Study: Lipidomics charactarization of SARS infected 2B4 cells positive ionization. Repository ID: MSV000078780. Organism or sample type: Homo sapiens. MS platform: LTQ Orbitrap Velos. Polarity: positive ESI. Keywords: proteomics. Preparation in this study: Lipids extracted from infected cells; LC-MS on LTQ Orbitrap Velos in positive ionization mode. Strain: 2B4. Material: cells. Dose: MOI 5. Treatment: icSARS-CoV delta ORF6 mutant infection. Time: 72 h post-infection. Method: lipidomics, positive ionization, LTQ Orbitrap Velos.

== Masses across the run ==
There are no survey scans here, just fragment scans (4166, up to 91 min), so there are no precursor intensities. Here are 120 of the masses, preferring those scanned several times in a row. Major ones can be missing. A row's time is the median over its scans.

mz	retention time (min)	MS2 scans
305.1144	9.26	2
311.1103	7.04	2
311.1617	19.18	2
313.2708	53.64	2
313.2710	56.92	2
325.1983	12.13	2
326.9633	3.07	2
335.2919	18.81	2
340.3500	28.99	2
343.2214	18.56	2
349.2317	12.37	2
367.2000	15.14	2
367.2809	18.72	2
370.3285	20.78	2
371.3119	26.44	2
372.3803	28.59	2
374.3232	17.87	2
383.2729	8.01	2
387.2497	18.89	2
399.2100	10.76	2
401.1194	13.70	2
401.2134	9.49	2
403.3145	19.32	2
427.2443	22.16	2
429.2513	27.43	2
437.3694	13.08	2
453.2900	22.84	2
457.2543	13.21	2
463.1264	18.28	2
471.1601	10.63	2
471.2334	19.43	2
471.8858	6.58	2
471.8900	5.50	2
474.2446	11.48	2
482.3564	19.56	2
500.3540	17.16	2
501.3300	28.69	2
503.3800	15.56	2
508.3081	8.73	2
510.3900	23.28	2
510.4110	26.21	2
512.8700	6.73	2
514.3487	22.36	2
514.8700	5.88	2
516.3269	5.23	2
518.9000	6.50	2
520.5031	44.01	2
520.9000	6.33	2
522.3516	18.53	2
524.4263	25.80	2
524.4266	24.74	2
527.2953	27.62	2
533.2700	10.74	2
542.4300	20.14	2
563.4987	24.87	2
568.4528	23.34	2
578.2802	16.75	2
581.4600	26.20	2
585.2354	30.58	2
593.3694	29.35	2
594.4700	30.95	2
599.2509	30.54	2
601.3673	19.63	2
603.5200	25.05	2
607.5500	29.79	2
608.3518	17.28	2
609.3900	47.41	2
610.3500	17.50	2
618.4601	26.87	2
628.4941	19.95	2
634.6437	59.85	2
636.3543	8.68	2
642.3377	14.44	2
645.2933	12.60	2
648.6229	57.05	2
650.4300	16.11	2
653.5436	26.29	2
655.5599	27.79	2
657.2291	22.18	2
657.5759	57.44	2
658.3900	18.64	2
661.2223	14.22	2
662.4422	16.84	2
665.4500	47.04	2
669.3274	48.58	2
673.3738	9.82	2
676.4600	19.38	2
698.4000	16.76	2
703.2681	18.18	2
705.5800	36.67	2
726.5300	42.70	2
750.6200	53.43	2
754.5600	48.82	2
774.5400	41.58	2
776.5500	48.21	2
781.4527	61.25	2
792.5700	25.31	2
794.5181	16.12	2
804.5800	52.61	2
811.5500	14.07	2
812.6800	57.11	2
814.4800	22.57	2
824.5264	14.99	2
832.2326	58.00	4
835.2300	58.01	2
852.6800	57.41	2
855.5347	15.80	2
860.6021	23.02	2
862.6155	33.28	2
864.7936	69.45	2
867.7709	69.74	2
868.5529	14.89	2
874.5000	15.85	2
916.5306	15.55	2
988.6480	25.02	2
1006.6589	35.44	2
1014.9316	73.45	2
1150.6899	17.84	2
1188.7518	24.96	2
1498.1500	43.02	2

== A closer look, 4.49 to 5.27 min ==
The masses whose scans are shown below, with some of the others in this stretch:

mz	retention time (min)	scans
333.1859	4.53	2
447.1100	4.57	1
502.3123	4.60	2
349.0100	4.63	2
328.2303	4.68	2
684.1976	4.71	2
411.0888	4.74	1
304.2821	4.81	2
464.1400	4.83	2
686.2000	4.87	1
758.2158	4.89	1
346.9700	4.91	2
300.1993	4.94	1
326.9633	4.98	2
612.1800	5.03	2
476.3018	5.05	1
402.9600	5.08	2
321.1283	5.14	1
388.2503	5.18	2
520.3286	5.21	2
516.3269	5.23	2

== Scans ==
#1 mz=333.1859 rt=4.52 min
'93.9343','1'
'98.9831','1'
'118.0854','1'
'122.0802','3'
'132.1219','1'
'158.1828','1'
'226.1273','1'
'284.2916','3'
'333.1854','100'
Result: Tentative composition C14H30NaO7+. This ion alone may not settle the call.

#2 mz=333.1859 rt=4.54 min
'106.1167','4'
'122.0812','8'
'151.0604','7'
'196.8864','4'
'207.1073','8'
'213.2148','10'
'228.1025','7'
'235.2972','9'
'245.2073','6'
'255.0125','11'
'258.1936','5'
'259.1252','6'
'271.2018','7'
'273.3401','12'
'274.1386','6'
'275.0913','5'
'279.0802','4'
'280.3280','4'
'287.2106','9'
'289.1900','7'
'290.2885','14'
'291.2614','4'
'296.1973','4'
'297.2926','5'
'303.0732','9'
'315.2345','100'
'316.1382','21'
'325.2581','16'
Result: Tentative composition C14H30NaO7+. This ion alone may not settle the call.

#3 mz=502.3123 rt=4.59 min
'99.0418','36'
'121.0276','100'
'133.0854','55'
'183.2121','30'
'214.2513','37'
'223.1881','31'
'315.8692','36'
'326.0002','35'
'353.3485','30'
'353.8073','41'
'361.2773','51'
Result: Tentative composition C29H44NO6+. This scan alone may not settle the call.

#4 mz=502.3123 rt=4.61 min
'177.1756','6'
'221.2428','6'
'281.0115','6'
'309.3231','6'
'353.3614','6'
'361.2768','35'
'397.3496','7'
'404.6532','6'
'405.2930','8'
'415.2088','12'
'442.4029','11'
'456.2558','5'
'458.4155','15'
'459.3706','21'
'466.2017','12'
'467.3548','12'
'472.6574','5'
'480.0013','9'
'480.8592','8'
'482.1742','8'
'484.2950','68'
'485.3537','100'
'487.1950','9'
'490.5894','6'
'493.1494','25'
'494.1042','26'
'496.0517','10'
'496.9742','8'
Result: Tentative composition C29H44NO6+. This scan alone may not settle the call. Much of the strong signal is not assigned to this ion.

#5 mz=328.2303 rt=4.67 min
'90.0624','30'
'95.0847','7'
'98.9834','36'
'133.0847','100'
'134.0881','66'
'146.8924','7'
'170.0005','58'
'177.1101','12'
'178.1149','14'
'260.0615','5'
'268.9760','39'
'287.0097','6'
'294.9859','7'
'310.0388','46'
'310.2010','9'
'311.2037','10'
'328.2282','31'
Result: Low-mass fragments fit 95.0847 C7H11+. No confident formula. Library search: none.

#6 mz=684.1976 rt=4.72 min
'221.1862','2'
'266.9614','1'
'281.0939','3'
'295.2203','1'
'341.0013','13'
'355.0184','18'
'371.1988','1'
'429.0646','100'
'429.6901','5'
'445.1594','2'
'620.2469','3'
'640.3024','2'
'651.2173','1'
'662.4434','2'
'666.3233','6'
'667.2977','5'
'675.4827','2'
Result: Likely siloxane background ion. This scan alone may not settle the call.

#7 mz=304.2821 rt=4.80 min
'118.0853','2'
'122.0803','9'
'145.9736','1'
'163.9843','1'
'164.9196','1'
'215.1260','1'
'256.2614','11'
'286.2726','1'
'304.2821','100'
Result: Precursor loses H2O to 286.2726. [M+H]+ of C17H37NO3; a weak lead is N,N-bis(2-hydroxyethyl)tridecan-1-amine oxide, CCCCCCCCCCCCC[N+]([O-])(CCO)CCO or something close to it. Likely class: Organonitrogen compounds.
Chance of each structure for C17H37NO3 [M+H]+: N,N-bis(2-hydroxyethyl)tridecan-1-amine oxide, CCCCCCCCCCCCC[N+]([O-])(CCO)CCO (38%) | none of these (62%)

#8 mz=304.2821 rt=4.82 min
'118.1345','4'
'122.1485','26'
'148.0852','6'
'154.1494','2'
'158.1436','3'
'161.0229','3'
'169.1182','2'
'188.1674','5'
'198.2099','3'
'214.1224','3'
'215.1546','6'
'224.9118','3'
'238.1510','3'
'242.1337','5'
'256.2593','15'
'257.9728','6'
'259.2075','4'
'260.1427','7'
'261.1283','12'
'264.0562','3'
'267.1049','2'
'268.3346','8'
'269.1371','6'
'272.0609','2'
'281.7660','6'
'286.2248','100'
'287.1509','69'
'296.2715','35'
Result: Composition C17H38NO3+; not identified further. This scan alone may not settle the call. Much of the strong signal is not assigned to this ion.

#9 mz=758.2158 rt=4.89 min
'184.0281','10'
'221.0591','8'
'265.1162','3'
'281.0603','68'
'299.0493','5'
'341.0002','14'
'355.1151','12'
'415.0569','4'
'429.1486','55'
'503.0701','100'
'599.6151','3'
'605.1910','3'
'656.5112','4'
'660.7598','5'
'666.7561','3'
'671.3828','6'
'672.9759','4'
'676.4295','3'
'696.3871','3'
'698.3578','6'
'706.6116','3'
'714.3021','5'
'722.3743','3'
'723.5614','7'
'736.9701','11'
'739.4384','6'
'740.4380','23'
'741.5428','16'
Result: Likely siloxane background ion. This scan alone may not settle the call.

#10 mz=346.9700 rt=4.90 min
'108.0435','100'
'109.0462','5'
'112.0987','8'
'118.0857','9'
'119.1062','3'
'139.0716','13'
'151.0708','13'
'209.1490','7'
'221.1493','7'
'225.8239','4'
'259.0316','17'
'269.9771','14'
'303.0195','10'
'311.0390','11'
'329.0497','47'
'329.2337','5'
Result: Low-mass fragments fit 118.0857 C5H12NO2+, 108.0435 C6H6NO+. No confident formula. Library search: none.

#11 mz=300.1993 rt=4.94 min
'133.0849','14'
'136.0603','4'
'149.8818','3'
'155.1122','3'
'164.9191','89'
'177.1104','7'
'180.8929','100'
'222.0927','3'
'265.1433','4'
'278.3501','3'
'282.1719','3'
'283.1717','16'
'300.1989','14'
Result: Composition C12H30NO7+; not identified further. Much of the strong signal is not assigned to this ion.

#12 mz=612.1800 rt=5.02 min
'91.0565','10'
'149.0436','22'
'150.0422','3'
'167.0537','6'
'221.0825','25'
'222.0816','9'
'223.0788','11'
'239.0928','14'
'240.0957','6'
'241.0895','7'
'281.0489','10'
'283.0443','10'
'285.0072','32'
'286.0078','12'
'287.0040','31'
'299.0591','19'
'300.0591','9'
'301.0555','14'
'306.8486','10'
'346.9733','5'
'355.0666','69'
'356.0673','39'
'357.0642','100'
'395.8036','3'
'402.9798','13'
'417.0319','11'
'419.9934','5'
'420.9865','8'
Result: Likely siloxane background ion. This scan alone may not settle the call.

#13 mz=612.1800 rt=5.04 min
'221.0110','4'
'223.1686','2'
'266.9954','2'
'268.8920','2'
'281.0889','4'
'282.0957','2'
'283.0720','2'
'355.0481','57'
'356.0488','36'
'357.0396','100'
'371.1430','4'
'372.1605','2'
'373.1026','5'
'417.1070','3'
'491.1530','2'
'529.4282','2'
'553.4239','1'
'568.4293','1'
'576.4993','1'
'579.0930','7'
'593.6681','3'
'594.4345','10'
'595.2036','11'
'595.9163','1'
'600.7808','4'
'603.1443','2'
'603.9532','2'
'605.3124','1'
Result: Likely siloxane background ion. This scan alone may not settle the call.

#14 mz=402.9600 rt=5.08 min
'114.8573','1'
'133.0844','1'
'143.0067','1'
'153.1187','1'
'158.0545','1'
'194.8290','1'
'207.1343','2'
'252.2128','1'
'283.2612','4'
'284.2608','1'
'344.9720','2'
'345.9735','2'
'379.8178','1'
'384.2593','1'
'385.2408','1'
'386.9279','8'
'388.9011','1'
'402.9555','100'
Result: Likely inorganic or metal-containing ion. This scan alone may not settle the call.

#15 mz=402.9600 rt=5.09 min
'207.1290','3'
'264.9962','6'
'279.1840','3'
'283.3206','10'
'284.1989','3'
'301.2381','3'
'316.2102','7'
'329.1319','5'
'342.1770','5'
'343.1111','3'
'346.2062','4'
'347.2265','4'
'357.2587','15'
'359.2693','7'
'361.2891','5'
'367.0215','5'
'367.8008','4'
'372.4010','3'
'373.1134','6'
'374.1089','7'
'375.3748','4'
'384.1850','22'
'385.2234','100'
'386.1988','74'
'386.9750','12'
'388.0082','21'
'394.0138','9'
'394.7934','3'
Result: Likely inorganic or metal-containing ion. This scan alone may not settle the call.

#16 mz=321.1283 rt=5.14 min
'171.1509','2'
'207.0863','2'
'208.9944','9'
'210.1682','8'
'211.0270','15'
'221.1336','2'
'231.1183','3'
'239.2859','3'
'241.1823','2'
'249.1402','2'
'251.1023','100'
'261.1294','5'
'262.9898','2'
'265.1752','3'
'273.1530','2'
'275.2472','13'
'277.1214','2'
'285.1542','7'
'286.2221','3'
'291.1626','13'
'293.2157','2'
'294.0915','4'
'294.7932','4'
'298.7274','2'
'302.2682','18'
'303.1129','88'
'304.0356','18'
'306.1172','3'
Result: Tentative composition C15H22NaO6+. Much of the strong signal is not assigned to this ion.

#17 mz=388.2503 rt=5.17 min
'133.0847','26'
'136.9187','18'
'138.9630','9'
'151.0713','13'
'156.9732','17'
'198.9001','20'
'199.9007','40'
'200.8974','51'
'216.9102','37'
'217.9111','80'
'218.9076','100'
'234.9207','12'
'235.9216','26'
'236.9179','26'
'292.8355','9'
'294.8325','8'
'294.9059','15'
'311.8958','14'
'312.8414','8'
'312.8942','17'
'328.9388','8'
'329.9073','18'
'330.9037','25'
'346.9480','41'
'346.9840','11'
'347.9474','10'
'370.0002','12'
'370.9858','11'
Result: Composition C16H38NO9+; not identified further. This scan alone may not settle the call. Much of the strong signal is not assigned to this ion.

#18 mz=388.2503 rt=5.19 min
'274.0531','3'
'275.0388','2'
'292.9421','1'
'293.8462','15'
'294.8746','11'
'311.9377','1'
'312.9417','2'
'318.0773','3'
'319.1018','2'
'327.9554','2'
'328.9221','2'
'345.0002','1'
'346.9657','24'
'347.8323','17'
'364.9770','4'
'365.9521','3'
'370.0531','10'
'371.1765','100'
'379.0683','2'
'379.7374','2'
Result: Composition C16H38NO9+; not identified further. This scan alone may not settle the call. Much of the strong signal is not assigned to this ion.

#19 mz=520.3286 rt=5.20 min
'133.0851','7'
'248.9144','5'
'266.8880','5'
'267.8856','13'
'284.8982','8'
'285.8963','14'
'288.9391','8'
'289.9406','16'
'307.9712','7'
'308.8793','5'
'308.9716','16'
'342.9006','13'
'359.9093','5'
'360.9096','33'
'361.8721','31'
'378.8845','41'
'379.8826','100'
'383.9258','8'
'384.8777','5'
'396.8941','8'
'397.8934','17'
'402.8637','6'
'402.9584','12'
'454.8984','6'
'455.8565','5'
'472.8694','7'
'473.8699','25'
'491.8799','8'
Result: Tentative composition C22H50NO12+. This scan alone may not settle the call. Much of the strong signal is not assigned to this ion.

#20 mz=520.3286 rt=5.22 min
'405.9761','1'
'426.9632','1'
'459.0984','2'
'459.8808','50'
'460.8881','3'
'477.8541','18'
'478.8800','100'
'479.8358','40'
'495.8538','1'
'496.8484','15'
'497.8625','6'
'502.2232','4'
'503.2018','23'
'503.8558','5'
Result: Tentative composition C22H50NO12+. This scan alone may not settle the call. Much of the strong signal is not assigned to this ion.

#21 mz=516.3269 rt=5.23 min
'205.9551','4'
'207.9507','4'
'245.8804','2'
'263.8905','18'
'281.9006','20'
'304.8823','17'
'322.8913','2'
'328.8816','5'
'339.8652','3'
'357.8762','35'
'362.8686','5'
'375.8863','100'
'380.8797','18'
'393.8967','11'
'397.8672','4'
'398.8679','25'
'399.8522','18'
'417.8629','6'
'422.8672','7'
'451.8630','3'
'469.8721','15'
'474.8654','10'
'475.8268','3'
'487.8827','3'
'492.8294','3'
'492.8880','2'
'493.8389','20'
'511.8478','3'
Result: Tentative composition C30H46NO6+. The call may need more than this one scan. Much of the strong signal is not assigned to this ion.

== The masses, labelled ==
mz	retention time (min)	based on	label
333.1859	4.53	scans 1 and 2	tentatively C14H30NaO7+
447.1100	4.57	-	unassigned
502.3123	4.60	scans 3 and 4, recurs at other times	tentatively C29H44NO6+ (perhaps background, or a peak's tail)
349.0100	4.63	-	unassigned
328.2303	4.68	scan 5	unassigned
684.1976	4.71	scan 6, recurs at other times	probably a siloxane background ion (perhaps background, or a peak's tail)
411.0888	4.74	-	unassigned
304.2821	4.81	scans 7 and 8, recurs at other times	tentatively N,N-bis(2-hydroxyethyl)tridecan-1-amine oxide or an isomer, C17H37NO3 [M+H]+, usually a lab contaminant (perhaps background, or a peak's tail)
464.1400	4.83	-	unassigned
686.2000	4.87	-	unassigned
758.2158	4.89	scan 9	probably a siloxane background ion
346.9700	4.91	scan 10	unassigned
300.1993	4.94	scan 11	probably C12H30NO7+ (the spectrum may be mixed)
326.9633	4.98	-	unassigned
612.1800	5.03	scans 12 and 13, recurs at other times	probably a siloxane background ion (perhaps background, or a peak's tail)
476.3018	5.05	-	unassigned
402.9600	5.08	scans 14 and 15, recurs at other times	probably an inorganic or metal-containing ion (perhaps background, or a peak's tail)
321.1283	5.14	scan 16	tentatively C15H22NaO6+ (the spectrum may be mixed)
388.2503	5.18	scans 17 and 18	probably C16H38NO9+ (the spectrum may be mixed)
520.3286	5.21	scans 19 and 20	tentatively C22H50NO12+ (the spectrum may be mixed)
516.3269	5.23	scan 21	tentatively C30H46NO6+ (the spectrum may be mixed)